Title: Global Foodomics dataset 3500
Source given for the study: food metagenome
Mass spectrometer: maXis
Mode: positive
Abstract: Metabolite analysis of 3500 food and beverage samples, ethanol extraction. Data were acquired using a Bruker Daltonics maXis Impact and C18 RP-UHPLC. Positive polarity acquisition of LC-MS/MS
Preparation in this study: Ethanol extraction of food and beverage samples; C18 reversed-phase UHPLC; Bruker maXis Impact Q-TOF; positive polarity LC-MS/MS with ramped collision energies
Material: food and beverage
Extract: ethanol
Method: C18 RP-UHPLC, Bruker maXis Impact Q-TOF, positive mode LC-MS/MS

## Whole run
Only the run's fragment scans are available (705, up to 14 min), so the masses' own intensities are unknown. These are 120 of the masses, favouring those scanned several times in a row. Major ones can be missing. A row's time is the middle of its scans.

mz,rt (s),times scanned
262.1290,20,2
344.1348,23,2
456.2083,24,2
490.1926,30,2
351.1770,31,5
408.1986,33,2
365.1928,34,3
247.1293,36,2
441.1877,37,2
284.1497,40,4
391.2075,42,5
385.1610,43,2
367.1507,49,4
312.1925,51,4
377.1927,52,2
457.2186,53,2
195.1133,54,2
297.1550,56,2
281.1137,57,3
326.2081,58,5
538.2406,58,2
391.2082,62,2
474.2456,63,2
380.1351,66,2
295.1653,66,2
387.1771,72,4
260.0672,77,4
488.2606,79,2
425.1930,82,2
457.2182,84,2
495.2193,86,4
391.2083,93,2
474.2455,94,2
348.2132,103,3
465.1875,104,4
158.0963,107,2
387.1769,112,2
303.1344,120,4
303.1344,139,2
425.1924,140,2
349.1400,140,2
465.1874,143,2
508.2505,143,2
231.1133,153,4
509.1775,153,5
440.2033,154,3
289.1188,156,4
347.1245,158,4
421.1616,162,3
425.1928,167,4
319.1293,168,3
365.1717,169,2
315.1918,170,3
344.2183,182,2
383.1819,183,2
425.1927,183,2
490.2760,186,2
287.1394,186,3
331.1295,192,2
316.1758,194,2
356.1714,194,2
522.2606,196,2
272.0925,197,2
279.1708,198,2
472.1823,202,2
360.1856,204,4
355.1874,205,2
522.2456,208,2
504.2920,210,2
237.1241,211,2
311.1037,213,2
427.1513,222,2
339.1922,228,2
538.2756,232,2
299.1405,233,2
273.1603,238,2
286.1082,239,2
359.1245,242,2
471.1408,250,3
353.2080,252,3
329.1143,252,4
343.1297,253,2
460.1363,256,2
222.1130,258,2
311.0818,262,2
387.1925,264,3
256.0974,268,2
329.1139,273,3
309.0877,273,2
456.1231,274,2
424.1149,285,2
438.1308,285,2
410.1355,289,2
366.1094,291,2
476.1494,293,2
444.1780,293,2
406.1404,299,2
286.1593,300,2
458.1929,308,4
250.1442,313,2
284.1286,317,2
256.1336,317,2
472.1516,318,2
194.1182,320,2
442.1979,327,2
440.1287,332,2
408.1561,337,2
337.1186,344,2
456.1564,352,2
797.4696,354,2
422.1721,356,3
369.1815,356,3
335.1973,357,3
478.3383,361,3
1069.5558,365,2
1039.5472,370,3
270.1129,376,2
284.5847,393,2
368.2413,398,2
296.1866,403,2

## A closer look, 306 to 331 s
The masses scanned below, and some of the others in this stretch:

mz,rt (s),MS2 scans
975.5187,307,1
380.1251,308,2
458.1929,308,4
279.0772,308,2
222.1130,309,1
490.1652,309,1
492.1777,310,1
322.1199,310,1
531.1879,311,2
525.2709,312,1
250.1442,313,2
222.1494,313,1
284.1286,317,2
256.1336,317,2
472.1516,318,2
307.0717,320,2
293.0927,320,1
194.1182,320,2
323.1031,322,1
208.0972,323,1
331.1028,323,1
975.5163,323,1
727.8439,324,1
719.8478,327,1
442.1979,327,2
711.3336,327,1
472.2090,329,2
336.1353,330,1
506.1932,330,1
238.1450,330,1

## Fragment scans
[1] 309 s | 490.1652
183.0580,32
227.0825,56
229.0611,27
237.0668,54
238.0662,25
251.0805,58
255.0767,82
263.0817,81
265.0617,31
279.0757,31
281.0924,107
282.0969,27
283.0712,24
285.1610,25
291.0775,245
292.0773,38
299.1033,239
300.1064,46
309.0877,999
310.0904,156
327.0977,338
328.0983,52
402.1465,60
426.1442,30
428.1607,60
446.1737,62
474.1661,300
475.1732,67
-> Ion formula probably C23H28N3O7S+. (p = 0.53).
Peak assignments:
  m/z 402.1465 C23H20N3O4+
  m/z 327.0977 C17H15N2O5+
  m/z 309.0877 C17H13N2O4+
  m/z 299.1033 C16H15N2O4+
  m/z 291.0775 C17H11N2O3+
  m/z 281.0924 C16H13N2O3+
  m/z 263.0817 C16H11N2O2+
  m/z 255.0767 C14H11N2O3+
  m/z 237.0668 C14H9N2O2+
  m/z 227.0825 C13H11N2O2+

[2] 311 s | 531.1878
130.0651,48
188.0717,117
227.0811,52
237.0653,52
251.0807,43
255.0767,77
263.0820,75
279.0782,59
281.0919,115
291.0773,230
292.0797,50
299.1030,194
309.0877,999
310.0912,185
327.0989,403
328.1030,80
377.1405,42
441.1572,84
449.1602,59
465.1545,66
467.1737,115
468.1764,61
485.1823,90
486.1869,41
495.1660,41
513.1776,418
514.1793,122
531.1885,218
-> Likely formula C28H26N4O7 ([M+H]+, ion C28H27N4O7+). (p = 0.99).
Peak assignments:
  m/z 531.1885 precursor
  m/z 513.1776 C28H25N4O6+ (H2O lost)
  m/z 485.1823 C27H25N4O5+ (CH2O2 lost)
  m/z 467.1737 C27H23N4O4+ (CH2O2 + H2O lost)
  m/z 449.1602 C26H25O7+ (C2H2N4 lost)
  m/z 441.1572 C25H21N4O4+ (C3H6O3 lost)
  m/z 327.0989 C17H15N2O5+
  m/z 309.0877 C17H13N2O4+
  m/z 299.1030 C16H15N2O4+
  m/z 291.0773 C17H11N2O3+
  m/z 281.0919 C16H13N2O3+
  m/z 279.0782 C16H11N2O3+
  m/z 263.0820 C16H11N2O2+
  m/z 255.0767 C14H11N2O3+
  m/z 188.0717 C11H10NO2+
  m/z 130.0651 C9H8N+

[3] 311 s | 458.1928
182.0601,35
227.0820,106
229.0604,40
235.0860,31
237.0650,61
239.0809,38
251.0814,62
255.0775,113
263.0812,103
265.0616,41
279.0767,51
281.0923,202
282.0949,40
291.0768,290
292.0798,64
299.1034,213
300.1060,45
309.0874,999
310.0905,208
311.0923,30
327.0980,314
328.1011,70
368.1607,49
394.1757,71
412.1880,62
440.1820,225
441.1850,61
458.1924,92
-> Likely formula C23H27N3O7 ([M+H]+, ion C23H28N3O7+). (p = 0.93).
Peak assignments:
  m/z 458.1924 precursor
  m/z 440.1820 C23H26N3O6+ (H2O lost)
  m/z 412.1880 C22H26N3O5+ (CH2O2 lost)
  m/z 368.1607 C20H22N3O4+ (C3H6O3 lost)
  m/z 327.0980 C17H15N2O5+
  m/z 309.0874 C17H13N2O4+
  m/z 299.1034 C16H15N2O4+
  m/z 281.0923 C16H13N2O3+
  m/z 279.0767 C16H11N2O3+
  m/z 265.0616 C15H9N2O3+
  m/z 255.0775 C14H11N2O3+
  m/z 251.0814 C15H11N2O2+
  m/z 227.0820 C13H11N2O2+

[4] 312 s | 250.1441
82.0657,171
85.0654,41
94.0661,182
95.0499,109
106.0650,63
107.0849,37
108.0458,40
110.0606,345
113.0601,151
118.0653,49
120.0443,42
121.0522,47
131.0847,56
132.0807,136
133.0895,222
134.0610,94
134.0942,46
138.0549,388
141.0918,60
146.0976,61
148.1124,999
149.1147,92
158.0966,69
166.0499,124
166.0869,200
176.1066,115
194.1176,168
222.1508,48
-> Composition C14H20NO3+; not identified further. (p = 0.98).
Peak assignments:
  m/z 194.1176 C11H16NO2+ (C3H4O lost)
  m/z 176.1066 C11H14NO+ (C3H6O2 lost)
  m/z 166.0869 C9H12NO2+ (C5H8O lost)
  m/z 166.0499 C8H8NO3+ (C6H12 lost)
  m/z 158.0966 C11H12N+ (C3H8O3 lost)
  m/z 148.1124 C10H14N+
  m/z 146.0976 C10H12N+
  m/z 141.0918 C8H13O2+
  m/z 138.0549 C7H8NO2+
  m/z 134.0610 C8H8NO+
  m/z 133.0895 C9H11N+•
  m/z 132.0807 C9H10N+
  m/z 120.0443 C7H6NO+
  m/z 118.0653 C8H8N+
  m/z 113.0601 C6H9O2+
  m/z 110.0606 C6H8NO+
  m/z 106.0650 C7H8N+
  m/z 95.0499 C6H7O+
  m/z 94.0661 C6H8N+
  m/z 85.0654 C5H9O+
  m/z 82.0657 C5H8N+

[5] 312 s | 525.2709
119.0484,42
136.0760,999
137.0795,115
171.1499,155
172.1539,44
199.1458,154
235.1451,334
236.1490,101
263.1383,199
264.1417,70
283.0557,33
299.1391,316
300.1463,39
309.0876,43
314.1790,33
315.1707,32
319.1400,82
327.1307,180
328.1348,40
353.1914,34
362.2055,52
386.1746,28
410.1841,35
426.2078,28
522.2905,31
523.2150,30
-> By mass alone: 171.1499 C9H19N2O+, 136.0760 C8H10NO+. Commonly read as 136.0760 (tyrosine immonium), though other structures fit.

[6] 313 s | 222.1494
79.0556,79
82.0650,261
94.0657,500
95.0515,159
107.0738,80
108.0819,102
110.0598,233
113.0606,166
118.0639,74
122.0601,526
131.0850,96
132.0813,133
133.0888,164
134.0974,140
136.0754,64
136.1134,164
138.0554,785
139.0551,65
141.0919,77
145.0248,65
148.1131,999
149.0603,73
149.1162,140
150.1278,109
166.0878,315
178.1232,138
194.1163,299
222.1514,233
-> Composition C13H20NO2+; not identified further. (p = 0.97).
Peak assignments:
  m/z 222.1514 precursor
  m/z 178.1232 C11H16NO+ (C2H4O lost)
  m/z 150.1278 C10H16N+ (C3H4O2 lost)
  m/z 149.0603 C9H9O2+ (C4H11N lost)
  m/z 148.1131 C10H14N+ (C3H6O2 lost)
  m/z 141.0919 C8H13O2+ (C5H7N lost)
  m/z 138.0554 C7H8NO2+ (C6H12 lost)
  m/z 136.1134 C9H14N+ (C4H6O2 lost)
  m/z 136.0754 C8H10NO+ (C5H10O lost)
  m/z 134.0974 C9H12N+ (C4H8O2 lost)
  m/z 132.0813 C9H10N+ (C4H10O2 lost)
  m/z 131.0850 C10H11+ (C3H9NO2 lost)
  m/z 122.0601 C7H8NO+
  m/z 113.0606 C6H9O2+
  m/z 110.0598 C6H8NO+
  m/z 108.0819 C7H10N+
  m/z 94.0657 C6H8N+
  m/z 82.0650 C5H8N+

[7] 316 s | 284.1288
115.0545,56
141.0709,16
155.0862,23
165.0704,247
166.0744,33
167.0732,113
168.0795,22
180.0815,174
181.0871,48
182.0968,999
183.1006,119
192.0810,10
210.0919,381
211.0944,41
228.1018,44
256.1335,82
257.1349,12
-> Likely formula C17H17NO3 ([M+H]+, ion C17H18NO3+). (p = 0.97).
Peak assignments:
  m/z 256.1335 C16H18NO2+ (CO lost)
  m/z 228.1018 C14H14NO2+ (C3H4O lost)
  m/z 210.0919 C14H12NO+ (C3H6O2 lost)
  m/z 182.0968 C13H12N+
  m/z 180.0815 C13H10N+
  m/z 167.0732 C12H9N+•
  m/z 165.0704 C13H9+
  m/z 115.0545 C9H7+

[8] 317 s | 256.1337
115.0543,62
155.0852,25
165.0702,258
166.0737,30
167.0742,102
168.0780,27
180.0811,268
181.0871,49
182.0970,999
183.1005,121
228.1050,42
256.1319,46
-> Likely formula C16H17NO2 ([M+H]+, ion C16H18NO2+). (p = 0.93).
Peak assignments:
  m/z 256.1319 precursor
  m/z 182.0970 C13H12N+ (C3H6O2 lost)
  m/z 180.0811 C13H10N+ (C3H8O2 lost)
  m/z 167.0742 C12H9N+•
  m/z 165.0702 C13H9+ (C3H9NO2 lost)
  m/z 115.0543 C9H7+

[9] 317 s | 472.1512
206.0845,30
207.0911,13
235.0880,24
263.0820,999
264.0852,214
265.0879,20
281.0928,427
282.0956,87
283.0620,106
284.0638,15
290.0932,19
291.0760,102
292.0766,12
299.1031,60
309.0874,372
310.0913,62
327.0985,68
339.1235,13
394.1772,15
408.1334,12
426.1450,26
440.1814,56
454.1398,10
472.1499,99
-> Likely formula C26H21N3O6 ([M+H]+, ion C26H22N3O6+). (p = 0.90).
Structure candidates for C26H21N3O6 [M+H]+, most likely first:
  O=C(NC(Cc1ccc(O)cc1)C(=O)O)c1cc2c([nH]c3ccccc32)c(-c2ccc(CO)o2)n1 (in silico), p=0.21
  other, p=0.79
Peak assignments:
  m/z 472.1499 precursor
  m/z 327.0985 C17H15N2O5+
  m/z 309.0874 C17H13N2O4+
  m/z 299.1031 C16H15N2O4+
  m/z 281.0928 C16H13N2O3+
  m/z 263.0820 C16H11N2O2+

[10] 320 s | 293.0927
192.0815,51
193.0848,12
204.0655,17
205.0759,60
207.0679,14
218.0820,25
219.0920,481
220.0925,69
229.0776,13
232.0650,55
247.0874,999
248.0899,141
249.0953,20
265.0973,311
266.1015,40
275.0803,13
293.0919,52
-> Likely formula C17H12N2O3 ([M+H]+, ion C17H13N2O3+). (p = 0.99).
Structure candidates for C17H12N2O3 [M+H]+, most likely first:
  Cc1ccc(-c2nc(C(=O)O)cc3c2[nH]c2ccccc23)o1 (in silico), p=0.17
  O=C(O)Cc1c2ccccc2n2c1[nH]c(=O)c1ccccc12, p=0.06
  other, p=0.77
Peak assignments:
  m/z 293.0919 precursor
  m/z 265.0973 C16H13N2O2+ (CO lost)
  m/z 247.0874 C16H11N2O+ (CH2O2 lost)
  m/z 219.0920 C15H11N2+ (C2H2O3 lost)
  m/z 205.0759 C14H9N2+ (C3H4O3 lost)
  m/z 192.0815 C14H10N+

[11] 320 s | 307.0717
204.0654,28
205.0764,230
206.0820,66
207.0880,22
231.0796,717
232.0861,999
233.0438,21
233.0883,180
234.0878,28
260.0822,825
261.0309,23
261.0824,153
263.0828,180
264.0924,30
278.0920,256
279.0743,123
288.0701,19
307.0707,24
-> Ion formula probably C17H11N2O4+. The call may need more than this one scan. Much of the strong signal is not assigned to this ion.

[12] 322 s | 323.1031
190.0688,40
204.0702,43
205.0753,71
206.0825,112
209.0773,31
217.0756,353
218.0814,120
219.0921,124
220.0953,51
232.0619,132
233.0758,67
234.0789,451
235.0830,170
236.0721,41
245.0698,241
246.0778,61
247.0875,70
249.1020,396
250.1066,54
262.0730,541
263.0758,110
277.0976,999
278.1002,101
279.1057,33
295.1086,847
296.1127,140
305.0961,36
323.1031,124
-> Likely formula C18H14N2O4 ([M+H]+, ion C18H15N2O4+). (p = 0.99).
Structure candidates for C18H14N2O4 [M+H]+, most likely first:
  Flazine methyl ether, COCc1ccc(-c2nc(C(=O)O)cc3c2[nH]c2ccccc23)o1, p=0.47
  other, p=0.53
Peak assignments:
  m/z 323.1031 precursor
  m/z 295.1086 C17H15N2O3+ (CO lost)
  m/z 277.0976 C17H13N2O2+ (CH2O2 lost)
  m/z 249.1020 C16H13N2O+ (C2H2O3 lost)
  m/z 247.0875 C16H11N2O+ (C2H4O3 lost)
  m/z 245.0698 C13H11NO4+•
  m/z 236.0721 C15H10NO2+ (C3H5NO2 lost)
  m/z 234.0789 C15H10N2O+•
  m/z 232.0619 C12H10NO4+ (C6H5N lost)
  m/z 219.0921 C15H11N2+

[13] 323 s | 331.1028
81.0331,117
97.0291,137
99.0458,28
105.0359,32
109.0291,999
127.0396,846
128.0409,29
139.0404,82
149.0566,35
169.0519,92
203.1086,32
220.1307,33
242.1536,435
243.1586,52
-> Composition C14H19O9+; not identified further. (p = 1.00). Likely class: Carboxylic acids and derivatives.
Structure candidates for C14H20O10 [M+H-H2O]+, most likely first:
  CC(=O)OCC1OC(O)C(OC(C)=O)C(OC(C)=O)C1OC(C)=O, p=0.18
  other, p=0.82
Peak assignments:
  m/z 127.0396 C6H7O3+
  m/z 109.0291 C6H5O2+
  m/z 97.0291 C5H5O2+
  m/z 81.0331 C5H5O+

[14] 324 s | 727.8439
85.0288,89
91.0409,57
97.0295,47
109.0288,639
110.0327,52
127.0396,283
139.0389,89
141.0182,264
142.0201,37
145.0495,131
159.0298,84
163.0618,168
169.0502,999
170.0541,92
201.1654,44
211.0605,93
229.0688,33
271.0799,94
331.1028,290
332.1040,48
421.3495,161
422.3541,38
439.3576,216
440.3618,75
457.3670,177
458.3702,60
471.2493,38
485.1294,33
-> By mass alone: 169.0502 C8H9O4+, 139.0389 C7H7O3+, 127.0396 C6H7O3+, 109.0288 C6H5O2+, 85.0288 C4H5O2+.

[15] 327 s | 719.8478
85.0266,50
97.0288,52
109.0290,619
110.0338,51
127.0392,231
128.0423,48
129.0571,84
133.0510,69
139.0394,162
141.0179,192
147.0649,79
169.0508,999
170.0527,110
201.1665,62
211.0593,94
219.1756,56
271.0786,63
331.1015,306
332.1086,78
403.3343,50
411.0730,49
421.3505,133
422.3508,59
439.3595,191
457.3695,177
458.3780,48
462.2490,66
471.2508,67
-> By mass alone: 139.0394 C7H7O3+, 133.0510 C6H5N4+, 127.0392 C6H7O3+, 109.0290 C6H5O2+, 97.0288 C5H5O2+.

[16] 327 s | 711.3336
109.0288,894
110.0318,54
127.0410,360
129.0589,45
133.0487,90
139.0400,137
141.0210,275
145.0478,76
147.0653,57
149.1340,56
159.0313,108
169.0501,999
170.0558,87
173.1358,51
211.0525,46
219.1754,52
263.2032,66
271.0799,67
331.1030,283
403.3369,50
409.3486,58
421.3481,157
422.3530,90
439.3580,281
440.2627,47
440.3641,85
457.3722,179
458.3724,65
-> By mass alone: 169.0501 C8H9O4+, 147.0653 C6H11O4+, 109.0288 C6H5O2+.

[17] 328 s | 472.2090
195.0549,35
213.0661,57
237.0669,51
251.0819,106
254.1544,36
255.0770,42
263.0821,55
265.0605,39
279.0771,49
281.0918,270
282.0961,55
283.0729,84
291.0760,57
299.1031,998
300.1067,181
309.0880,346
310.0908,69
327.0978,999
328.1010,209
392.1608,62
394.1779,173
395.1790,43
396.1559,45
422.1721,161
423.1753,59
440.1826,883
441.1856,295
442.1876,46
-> Likely formula C24H29N3O7 ([M+H]+, ion C24H30N3O7+). (p = 0.89).
Peak assignments:
  m/z 440.1826 C23H26N3O6+ (CH4O lost)
  m/z 422.1721 C23H24N3O5+
  m/z 396.1559 C21H22N3O5+ (C3H8O2 lost)
  m/z 394.1779 C22H24N3O4+ (C2H6O3 lost)
  m/z 392.1608 C22H22N3O4+
  m/z 327.0978 C17H15N2O5+
  m/z 309.0880 C17H13N2O4+
  m/z 299.1031 C16H15N2O4+
  m/z 283.0729 C15H11N2O4+
  m/z 279.0771 C16H11N2O3+
  m/z 263.0821 C16H11N2O2+
  m/z 255.0770 C14H11N2O3+
  m/z 251.0819 C15H11N2O2+
  m/z 237.0669 C14H9N2O2+
  m/z 213.0661 C12H9N2O2+

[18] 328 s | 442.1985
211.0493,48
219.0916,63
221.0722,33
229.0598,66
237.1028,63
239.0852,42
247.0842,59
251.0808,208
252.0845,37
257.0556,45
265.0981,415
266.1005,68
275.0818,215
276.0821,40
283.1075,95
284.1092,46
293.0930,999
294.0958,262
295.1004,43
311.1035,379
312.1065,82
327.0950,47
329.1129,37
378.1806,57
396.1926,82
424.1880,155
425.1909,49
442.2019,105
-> Likely formula C23H27N3O6 ([M+H]+, ion C23H28N3O6+). (p = 0.95).
Peak assignments:
  m/z 442.2019 precursor
  m/z 424.1880 C23H26N3O5+ (H2O lost)
  m/z 396.1926 C22H26N3O4+ (CH2O2 lost)
  m/z 311.1035 C17H15N2O4+
  m/z 293.0930 C17H13N2O3+
  m/z 265.0981 C16H13N2O2+
  m/z 257.0556 C13H9N2O4+
  m/z 237.1028 C15H13N2O+
  m/z 219.0916 C15H11N2+

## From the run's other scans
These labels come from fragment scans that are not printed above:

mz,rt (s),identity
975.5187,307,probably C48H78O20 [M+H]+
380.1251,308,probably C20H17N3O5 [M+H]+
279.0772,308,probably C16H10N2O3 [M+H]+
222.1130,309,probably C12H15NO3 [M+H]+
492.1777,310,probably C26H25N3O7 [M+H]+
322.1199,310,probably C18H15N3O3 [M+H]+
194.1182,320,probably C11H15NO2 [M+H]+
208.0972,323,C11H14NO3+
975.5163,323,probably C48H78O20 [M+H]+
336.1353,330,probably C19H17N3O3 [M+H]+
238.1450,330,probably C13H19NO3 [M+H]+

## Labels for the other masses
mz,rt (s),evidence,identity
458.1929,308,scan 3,probably C23H27N3O7 [M+H]+
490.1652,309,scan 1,tentatively C23H28N3O7S+
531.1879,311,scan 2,probably C28H26N4O7 [M+H]+
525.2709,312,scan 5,unassigned
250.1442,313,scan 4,C14H20NO3+
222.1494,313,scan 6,C13H20NO2+
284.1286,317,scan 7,probably C17H17NO3 [M+H]+
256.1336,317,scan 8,probably C16H17NO2 [M+H]+
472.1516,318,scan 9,probably C26H21N3O6 [M+H]+
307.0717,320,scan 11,tentatively C17H11N2O4+ (the spectrum may be mixed)
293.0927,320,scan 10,probably C17H12N2O3 [M+H]+
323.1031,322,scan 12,probably C18H14N2O4 [M+H]+
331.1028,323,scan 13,C14H19O9+
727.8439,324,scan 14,unassigned
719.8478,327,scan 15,unassigned
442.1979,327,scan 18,probably C23H27N3O6 [M+H]+
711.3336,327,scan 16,unassigned
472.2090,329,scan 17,probably C24H29N3O7 [M+H]+
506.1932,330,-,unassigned